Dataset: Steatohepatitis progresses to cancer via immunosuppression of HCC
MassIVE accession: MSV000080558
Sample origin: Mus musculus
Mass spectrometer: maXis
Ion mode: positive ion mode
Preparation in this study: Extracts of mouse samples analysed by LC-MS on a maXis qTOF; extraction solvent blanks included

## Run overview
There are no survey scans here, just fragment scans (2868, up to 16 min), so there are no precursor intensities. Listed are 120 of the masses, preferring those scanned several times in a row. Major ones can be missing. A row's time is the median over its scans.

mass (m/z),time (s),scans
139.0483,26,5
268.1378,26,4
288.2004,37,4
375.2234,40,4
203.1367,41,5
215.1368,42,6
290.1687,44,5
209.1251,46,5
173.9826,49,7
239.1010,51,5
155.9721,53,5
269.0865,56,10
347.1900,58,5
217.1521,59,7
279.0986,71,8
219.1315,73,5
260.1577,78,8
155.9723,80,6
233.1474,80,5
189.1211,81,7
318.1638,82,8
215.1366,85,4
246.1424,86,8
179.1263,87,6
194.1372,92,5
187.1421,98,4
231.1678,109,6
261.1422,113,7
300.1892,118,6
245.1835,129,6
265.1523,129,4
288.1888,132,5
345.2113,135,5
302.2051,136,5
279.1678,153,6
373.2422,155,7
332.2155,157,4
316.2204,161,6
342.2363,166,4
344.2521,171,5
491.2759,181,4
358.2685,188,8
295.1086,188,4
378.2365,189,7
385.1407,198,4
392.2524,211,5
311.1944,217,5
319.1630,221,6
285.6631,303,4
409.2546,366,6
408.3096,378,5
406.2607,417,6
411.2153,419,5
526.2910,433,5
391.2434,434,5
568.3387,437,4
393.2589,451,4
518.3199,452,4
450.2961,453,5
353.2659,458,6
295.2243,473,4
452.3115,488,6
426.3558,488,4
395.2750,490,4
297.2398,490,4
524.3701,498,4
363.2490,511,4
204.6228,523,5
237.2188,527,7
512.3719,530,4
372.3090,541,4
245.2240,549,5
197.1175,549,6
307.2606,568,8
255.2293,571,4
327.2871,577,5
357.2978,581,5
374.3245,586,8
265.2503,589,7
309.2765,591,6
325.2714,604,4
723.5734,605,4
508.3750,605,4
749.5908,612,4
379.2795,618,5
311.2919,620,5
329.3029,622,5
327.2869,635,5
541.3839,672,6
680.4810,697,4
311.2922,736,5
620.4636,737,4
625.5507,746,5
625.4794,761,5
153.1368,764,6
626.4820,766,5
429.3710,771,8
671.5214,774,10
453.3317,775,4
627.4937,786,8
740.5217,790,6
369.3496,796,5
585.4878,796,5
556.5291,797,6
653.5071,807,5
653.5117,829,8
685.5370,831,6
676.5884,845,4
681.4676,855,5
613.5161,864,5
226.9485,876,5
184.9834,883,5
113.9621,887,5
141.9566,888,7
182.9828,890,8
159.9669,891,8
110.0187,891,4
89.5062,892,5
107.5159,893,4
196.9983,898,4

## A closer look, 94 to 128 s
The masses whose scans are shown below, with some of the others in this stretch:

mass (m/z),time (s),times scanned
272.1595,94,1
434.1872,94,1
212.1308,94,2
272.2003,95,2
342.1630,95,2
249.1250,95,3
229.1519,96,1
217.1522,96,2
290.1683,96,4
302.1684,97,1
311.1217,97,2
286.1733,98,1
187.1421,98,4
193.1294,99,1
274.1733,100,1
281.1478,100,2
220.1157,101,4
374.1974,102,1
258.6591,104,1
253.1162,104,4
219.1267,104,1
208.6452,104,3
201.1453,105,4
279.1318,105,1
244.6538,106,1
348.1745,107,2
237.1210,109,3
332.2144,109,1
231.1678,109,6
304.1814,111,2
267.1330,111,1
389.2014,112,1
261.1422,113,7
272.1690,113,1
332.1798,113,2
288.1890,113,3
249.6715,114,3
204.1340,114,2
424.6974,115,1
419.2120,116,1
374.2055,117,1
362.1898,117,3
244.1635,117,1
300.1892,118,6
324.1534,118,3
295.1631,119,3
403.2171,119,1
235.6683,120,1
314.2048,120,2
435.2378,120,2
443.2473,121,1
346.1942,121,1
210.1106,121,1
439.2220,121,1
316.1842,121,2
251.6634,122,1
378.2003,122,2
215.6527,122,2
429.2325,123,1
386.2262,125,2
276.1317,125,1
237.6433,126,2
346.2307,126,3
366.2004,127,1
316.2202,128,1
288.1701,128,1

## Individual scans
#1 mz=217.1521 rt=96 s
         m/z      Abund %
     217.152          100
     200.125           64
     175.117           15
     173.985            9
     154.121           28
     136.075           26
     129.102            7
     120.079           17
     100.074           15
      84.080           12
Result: Peaks explained: 200.125 C10H18NO3+, 154.121 C9H16NO+, 136.075 C8H10NO+, 120.079 C8H10N+, 100.074 C5H10NO+, 84.080 C5H10N+. Likely formula C10H20N2O3 ([M+H]+, ion C10H21N2O3+). Estimated probability 0.95. Class: Carboxylic acids and derivatives.
Chance of each structure for C10H20N2O3 [M+H]+:
- 2-(5-aminopentanoylamino)-3-methylbutanoic acid, CC(C)C(NC(=O)CCCCN)C(=O)O: 34%
- other: 66%

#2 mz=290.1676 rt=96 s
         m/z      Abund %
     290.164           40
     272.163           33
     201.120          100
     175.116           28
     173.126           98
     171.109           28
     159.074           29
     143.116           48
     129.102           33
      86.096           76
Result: Likely formula C12H23N3O5 ([M+H]+, ion C12H24N3O5+). Estimated probability 0.95.

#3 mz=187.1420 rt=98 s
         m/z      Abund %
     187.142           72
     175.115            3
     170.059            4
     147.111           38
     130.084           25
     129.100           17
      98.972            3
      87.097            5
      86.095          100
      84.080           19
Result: Assigned ions: 147.111 C6H15N2O2+, 86.095 C5H12N+. The ion is C9H19N2O2+. Estimated probability 0.97.

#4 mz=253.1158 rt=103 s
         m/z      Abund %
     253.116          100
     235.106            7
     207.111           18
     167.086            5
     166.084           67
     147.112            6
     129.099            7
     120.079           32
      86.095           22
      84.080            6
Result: Neutral losses: C3H5NO2 (a serine residue) to 166.084. Marker ions: 120.079 phenylalanine immonium. [M+H]+ of C12H16N2O4. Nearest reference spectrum Ser-phe, NC(CO)C(=O)NC(Cc1ccccc1)C(=O)O; the fit is partial, so an isomer is as likely. Class: Carboxylic acids and derivatives.

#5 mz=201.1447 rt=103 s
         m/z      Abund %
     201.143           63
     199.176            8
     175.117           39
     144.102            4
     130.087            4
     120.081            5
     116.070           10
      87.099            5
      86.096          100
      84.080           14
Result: Unassigned.

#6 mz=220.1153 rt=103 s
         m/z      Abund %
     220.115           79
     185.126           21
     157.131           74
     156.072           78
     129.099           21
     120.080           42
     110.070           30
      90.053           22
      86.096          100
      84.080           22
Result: Assigned ions: 120.080 C8H10N+, 90.053 C3H8NO2+, 86.096 C5H12N+. Likely formula C9H17NO5 ([M+H]+, ion C9H18NO5+).

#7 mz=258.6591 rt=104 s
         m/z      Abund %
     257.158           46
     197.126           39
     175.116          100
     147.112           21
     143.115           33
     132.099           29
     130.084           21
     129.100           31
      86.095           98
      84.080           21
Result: No annotation.

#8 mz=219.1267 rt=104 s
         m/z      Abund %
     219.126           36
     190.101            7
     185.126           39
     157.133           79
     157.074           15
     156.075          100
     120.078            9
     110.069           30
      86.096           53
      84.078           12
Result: By mass alone: 86.096 C5H12N+, 84.078 C5H10N+.

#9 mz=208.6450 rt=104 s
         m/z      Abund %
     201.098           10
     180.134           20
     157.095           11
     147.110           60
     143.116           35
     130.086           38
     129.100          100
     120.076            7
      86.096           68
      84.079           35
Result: Unassigned.

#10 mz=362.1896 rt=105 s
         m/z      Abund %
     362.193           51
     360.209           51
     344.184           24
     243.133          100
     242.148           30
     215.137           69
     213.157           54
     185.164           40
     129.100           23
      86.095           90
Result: By mass alone: 86.095 C5H12N+. Candidate ion formulas, none certain: C15H28N3O7+, score 0.11.

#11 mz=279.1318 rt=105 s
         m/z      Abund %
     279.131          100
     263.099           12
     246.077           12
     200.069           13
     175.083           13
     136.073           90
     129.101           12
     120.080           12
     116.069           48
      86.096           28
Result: Peaks explained: 200.069 C12H10NO2+, 136.073 C8H10NO+, 116.069 C5H10NO2+, 86.096 C5H12N+. Tentatively tyrosyl-proline, NC(Cc1ccc(O)cc1)C(=O)N1CCCC1C(=O)O or a related isomer (C14H18N2O4, [M+H]+). Estimated probability 0.66. Class: Carboxylic acids and derivatives.

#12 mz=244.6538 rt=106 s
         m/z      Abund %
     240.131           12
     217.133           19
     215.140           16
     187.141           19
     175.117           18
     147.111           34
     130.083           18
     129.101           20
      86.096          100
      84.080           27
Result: No annotation.

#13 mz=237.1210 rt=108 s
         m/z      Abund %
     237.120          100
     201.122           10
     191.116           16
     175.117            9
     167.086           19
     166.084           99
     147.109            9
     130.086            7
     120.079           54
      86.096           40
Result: Peaks explained: 191.116 C11H15N2O+, 166.084 C9H12NO2+, 120.079 C8H10N+, 86.096 C5H12N+. Likely formula C12H16N2O3 ([M+H]+, ion C12H17N2O3+). Estimated probability 0.96. Class: Carboxylic acids and derivatives.
Chance of each structure for C12H16N2O3 [M+H]+:
- Ala-phe, CC(N)C(=O)NC(Cc1ccccc1)C(=O)O: 26%
- beta-Ala-Phe, NCCC(=O)NC(Cc1ccccc1)C(=O)O: 5%
- 2-[[2-(methylamino)acetyl]amino]-3-phenylpropanoic acid, CNCC(=O)NC(Cc1ccccc1)C(=O)O (in silico): 3%
- other: 66%

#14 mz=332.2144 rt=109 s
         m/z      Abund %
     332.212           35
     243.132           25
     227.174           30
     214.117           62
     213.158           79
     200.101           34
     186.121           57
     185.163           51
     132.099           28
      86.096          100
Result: Likely formula C15H29N3O5 ([M+H]+, ion C15H30N3O5+). This scan alone may not settle the call. Estimated probability 0.86.
Chance of each structure for C15H29N3O5 [M+H]+:
- Ile-Val-Thr, CCC(C)C(N)C(=O)NC(C(=O)NC(C(=O)O)C(C)O)C(C)C: 21%
- Leu-Val-Thr, CC(C)CC(N)C(=O)NC(C(=O)NC(C(=O)O)C(C)O)C(C)C: 17%
- other: 62%

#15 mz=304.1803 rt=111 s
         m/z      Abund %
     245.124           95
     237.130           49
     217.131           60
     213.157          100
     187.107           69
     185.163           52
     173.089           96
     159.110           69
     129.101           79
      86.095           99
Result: By mass alone: 86.095 C5H12N+.

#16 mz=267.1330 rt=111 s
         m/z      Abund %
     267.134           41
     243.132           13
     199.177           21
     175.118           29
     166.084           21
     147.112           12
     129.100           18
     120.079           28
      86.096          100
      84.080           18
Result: Tentatively H-Thr-Phe-OH, CC(O)C(N)C(=O)NC(Cc1ccccc1)C(=O)O or a related isomer (C13H18N2O4, [M+H]+). This scan alone may not settle the call. Estimated probability 0.53.
Chance of each structure for C13H18N2O4 [M+H]+:
- H-Thr-Phe-OH, CC(O)C(N)C(=O)NC(Cc1ccccc1)C(=O)O: 34%
- 2-(2-hydroxypropylcarbamoylamino)-3-phenylpropanoic acid, CC(O)CNC(=O)NC(Cc1ccccc1)C(=O)O: 3%
- other: 63%

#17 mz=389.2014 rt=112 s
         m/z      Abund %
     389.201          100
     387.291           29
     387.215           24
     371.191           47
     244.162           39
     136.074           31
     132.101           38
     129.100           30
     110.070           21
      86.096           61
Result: Fragments: 371.191 C16H27N4O6+, 244.162 C11H22N3O3+, 136.074 C8H10NO+, 132.101 C6H14NO2+, 129.100 C6H13N2O+, 86.096 C5H12N+. Likely formula C16H28N4O7 ([M+H]+, ion C16H29N4O7+). Estimated probability 0.97.

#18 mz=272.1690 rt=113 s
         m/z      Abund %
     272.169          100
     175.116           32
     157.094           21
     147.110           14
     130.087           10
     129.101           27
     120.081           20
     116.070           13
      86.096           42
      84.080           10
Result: Assigned product ions: 175.116 C6H15N4O2+, 129.101 C6H13N2O+, 86.096 C5H12N+. Ion formula probably C11H22N5O3+. Estimated probability 0.54. Class: Carboxylic acids and derivatives.

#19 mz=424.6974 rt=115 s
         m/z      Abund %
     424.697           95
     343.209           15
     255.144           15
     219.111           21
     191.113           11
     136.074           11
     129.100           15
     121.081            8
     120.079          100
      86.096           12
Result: By mass alone: 86.096 C5H12N+.

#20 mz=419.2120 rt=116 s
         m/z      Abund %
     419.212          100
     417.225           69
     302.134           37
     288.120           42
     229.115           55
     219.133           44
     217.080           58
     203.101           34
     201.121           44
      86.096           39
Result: Fragments: 229.115 C10H17N2O4+, 217.080 C8H13N2O5+, 201.121 C9H17N2O3+. Likely formula C17H30N4O8 ([M+H]+, ion C17H31N4O8+). Estimated probability 0.90.

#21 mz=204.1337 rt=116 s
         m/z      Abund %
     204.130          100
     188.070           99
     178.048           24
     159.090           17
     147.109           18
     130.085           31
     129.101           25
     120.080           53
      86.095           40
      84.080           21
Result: Precursor loses C2H5NO2 to 129.101. By mass alone: 86.095 C5H12N+, 84.080 C5H10N+.

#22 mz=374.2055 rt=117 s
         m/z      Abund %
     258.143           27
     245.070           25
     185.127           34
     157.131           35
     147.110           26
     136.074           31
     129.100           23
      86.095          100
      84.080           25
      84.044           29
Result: By mass alone: 147.110 C6H15N2O2+, 86.095 C5H12N+, 84.080 C5H10N+, 84.044 C4H6NO+. Candidate ion formulas, none certain: C20H28N3O4+, score 0.29.

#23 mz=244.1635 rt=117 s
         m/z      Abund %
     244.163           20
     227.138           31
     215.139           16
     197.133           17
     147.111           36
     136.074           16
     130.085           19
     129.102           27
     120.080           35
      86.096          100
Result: Assigned ions: 227.138 C11H19N2O3+, 147.111 C6H15N2O2+, 130.085 C6H12NO2+, 129.102 C6H13N2O+, 120.080 C8H10N+, 86.096 C5H12N+. Likely formula C11H21N3O3 ([M+H]+, ion C11H22N3O3+). Estimated probability 0.79. Class: Carboxylic acids and derivatives.

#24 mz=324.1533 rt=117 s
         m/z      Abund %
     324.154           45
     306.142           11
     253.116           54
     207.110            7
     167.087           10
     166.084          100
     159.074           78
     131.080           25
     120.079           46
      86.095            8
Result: Precursor loses H2O to 306.142. Assigned product ions: 253.116 C12H17N2O4+, 166.084 C9H12NO2+, 159.074 C6H11N2O3+, 120.079 C8H10N+. [M+H]+ of C15H21N3O5; probably Ala-Ser-Phe, CC(N)C(=O)NC(CO)C(=O)NC(Cc1ccccc1)C(=O)O or a near isomer. Estimated probability 0.74.

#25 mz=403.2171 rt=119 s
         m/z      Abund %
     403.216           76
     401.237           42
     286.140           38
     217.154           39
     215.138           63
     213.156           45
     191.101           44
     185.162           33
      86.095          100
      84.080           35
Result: The ion is C17H31N4O7+. This ion alone may not settle the call. Estimated probability 0.92.

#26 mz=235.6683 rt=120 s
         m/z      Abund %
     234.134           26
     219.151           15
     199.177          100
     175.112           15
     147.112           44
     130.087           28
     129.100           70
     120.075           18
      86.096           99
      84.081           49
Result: No confident match or formula.

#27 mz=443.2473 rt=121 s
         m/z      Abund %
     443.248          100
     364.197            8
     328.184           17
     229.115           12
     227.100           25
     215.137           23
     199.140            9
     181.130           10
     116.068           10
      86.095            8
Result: Fragment formulas: 328.184 C15H26N3O5+, 229.115 C10H17N2O4+, 227.100 C10H15N2O4+, 215.137 C10H19N2O3+. Ion formula probably C20H35N4O7+. Estimated probability 0.56.

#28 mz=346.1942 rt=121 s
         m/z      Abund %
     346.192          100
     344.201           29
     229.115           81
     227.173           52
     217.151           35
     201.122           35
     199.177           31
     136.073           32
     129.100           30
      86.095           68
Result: Precursor loses C5H7NO3 to 217.151. Ion formula probably C15H28N3O6+. This scan alone may not settle the call. Estimated probability 0.77.
Chance of each structure for C15H27N3O6 [M+H]+:
- Leu-Val-Asp, CC(C)CC(N)C(=O)NC(C(=O)NC(CC(=O)O)C(=O)O)C(C)C: 14%
- Val-Leu-Asp, CC(C)CC(NC(=O)C(N)C(C)C)C(=O)NC(CC(=O)O)C(=O)O: 7%
- Ile-Val-Asp, CCC(C)C(N)C(=O)NC(C(=O)NC(CC(=O)O)C(=O)O)C(C)C: 6%
- other: 73%

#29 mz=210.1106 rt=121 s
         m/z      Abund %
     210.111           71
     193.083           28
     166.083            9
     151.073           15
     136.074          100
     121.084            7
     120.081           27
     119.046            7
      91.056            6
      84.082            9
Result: Assigned product ions: 193.083 C11H13O3+, 136.074 C8H10NO+. Likely formula C11H15NO3 ([M+H]+, ion C11H16NO3+). Estimated probability 0.90.
Chance of each structure for C11H15NO3 [M+H]+:
- Tyrosine ethyl ester, CCOC(=O)C(N)Cc1ccc(O)cc1: 26%
- other: 74%

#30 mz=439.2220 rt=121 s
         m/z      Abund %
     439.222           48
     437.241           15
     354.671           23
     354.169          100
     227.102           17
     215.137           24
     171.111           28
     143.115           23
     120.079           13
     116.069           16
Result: By mass alone: 116.069 C5H10NO2+.

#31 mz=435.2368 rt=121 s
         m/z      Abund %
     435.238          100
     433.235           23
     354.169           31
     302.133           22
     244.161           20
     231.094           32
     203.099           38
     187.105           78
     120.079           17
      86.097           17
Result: By mass alone: 86.097 C5H12N+.

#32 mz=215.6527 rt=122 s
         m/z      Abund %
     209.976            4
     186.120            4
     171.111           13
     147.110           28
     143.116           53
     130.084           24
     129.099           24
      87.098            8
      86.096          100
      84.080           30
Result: Unknown.

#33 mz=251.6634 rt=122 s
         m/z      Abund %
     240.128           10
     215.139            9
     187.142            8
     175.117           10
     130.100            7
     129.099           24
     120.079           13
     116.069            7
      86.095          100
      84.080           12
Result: Unknown.

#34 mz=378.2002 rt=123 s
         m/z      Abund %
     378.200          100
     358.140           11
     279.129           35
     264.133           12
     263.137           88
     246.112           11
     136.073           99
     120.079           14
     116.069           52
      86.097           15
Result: Fragment formulas: 263.137 C14H19N2O3+, 136.073 C8H10NO+, 116.069 C5H10NO2+. Tentatively Val-Tyr-Pro, CC(C)C(N)C(=O)NC(Cc1ccc(O)cc1)C(=O)N1CCCC1C(=O)O or a related isomer (C19H27N3O5, [M+H]+). Estimated probability 0.50. Class: Carboxylic acids and derivatives.
Chance of each structure for C19H27N3O5 [M+H]+:
- Val-Tyr-Pro, CC(C)C(N)C(=O)NC(Cc1ccc(O)cc1)C(=O)N1CCCC1C(=O)O: 13%
- Tyr-Val-Pro, CC(C)C(NC(=O)C(N)Cc1ccc(O)cc1)C(=O)N1CCCC1C(=O)O: 4%
- other: 83%

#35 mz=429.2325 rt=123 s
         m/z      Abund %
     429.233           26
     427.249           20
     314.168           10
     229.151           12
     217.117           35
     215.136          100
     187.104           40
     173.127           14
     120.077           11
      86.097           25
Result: Fragments: 215.136 C10H19N2O3+, 187.104 C8H15N2O3+. Likely formula C19H32N4O7 ([M+H]+, ion C19H33N4O7+). Estimated probability 0.91.
Chance of each structure for C19H32N4O7 [M+H]+:
- CC(C)C(N)C(=O)NC(CC(=O)O)C(=O)N1CCCC1C(=O)NC(C(=O)O)C(C)C (in silico): 6%
- CC(C)C(NC(=O)C1CCCN1C(=O)C(NC(=O)C(N)CC(=O)O)C(C)C)C(=O)O (in silico): 6%
- other: 88%

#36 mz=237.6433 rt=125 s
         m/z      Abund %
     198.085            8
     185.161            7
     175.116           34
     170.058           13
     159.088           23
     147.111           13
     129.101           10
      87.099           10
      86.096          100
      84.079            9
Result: Unknown.

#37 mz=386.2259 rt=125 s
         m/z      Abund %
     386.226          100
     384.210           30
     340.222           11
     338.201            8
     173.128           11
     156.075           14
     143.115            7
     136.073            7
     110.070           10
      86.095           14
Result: Ion formula probably C18H32N3O6+. This scan alone may not settle the call. Estimated probability 0.70.

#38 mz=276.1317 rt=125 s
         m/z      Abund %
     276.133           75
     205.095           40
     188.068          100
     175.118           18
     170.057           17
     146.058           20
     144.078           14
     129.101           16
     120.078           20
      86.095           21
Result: Peaks explained: 205.095 C11H13N2O2+, 188.068 C11H10NO2+, 170.057 C11H8NO+, 146.058 C9H8NO+, 129.101 C6H13N2O+, 86.095 C5H12N+. Tentatively Alanyl-tryptophan, CC(N)C(=O)NC(Cc1c[nH]c2ccccc12)C(=O)O or a related isomer (C14H17N3O3, [M+H]+). Estimated probability 0.67. Class: Carboxylic acids and derivatives.

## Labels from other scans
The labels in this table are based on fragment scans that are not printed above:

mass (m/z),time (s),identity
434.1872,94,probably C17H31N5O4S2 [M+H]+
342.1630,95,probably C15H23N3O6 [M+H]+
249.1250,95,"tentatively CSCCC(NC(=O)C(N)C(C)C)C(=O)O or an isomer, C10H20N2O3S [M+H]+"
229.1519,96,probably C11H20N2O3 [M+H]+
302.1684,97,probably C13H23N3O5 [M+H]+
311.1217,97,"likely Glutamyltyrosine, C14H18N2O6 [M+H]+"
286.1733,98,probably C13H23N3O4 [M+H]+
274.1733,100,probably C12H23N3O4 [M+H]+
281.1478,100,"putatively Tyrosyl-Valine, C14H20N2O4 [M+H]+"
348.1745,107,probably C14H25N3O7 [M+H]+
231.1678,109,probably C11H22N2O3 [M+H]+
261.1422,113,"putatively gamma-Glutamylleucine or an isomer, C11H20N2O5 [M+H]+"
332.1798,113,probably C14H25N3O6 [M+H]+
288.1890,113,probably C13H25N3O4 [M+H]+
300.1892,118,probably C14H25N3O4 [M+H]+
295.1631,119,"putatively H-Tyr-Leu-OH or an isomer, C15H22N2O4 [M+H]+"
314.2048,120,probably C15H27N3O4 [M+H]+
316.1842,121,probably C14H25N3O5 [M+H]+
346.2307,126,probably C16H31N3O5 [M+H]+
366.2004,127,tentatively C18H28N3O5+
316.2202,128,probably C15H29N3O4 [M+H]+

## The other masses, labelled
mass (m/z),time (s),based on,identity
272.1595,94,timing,probably [M+H-H2O]+ of the molecule that gives 290.1683 (C12H23N3O5)
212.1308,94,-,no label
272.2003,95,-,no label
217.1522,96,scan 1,probably C10H20N2O3 [M+H]+
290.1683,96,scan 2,probably C12H23N3O5 [M+H]+
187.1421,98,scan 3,C9H19N2O2+
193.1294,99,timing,probably [M+H-2H2O]+ of the molecule that gives 229.1519 (C11H20N2O3)
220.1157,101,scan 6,probably C9H17NO5 [M+H]+
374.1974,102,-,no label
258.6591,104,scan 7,no label
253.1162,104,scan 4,"tentatively Ser-phe or an isomer, C12H16N2O4 [M+H]+"
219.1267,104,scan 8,no label
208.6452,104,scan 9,no label
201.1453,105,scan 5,no label
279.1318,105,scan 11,"tentatively tyrosyl-proline or an isomer, C14H18N2O4 [M+H]+"
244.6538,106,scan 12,no label
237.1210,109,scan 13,probably C12H16N2O3 [M+H]+
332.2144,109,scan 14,probably C15H29N3O5 [M+H]+
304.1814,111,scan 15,no label
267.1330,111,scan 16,"tentatively H-Thr-Phe-OH or an isomer, C13H18N2O4 [M+H]+"
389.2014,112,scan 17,probably C16H28N4O7 [M+H]+
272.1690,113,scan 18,tentatively C11H22N5O3+
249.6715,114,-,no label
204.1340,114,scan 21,no label
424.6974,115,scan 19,no label
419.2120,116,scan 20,probably C17H30N4O8 [M+H]+
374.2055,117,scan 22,no label
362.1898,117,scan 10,no label
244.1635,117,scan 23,probably C11H21N3O3 [M+H]+
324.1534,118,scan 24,"likely Ala-Ser-Phe or an isomer, C15H21N3O5 [M+H]+"
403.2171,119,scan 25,probably C17H31N4O7+
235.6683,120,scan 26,no label
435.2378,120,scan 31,no label
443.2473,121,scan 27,tentatively C20H35N4O7+
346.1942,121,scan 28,tentatively C15H28N3O6+
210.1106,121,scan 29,probably C11H15NO3 [M+H]+
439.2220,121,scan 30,no label
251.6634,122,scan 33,no label
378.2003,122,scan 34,"tentatively Val-Tyr-Pro or an isomer, C19H27N3O5 [M+H]+"
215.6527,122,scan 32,no label
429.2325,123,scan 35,probably C19H32N4O7 [M+H]+
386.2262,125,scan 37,tentatively C18H32N3O6+
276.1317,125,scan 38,"tentatively Alanyl-tryptophan or an isomer, C14H17N3O3 [M+H]+"
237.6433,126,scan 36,no label
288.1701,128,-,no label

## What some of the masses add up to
- At 96 s, 2 masses probably come from one molecule, C11H20N2O3: 229.1519 [M+H]+ and 193.1294 [M+H-2H2O]+.
- At 96 s, 2 masses probably come from one molecule, C12H23N3O5: 290.1683 [M+H]+ and 272.1595 [M+H-H2O]+.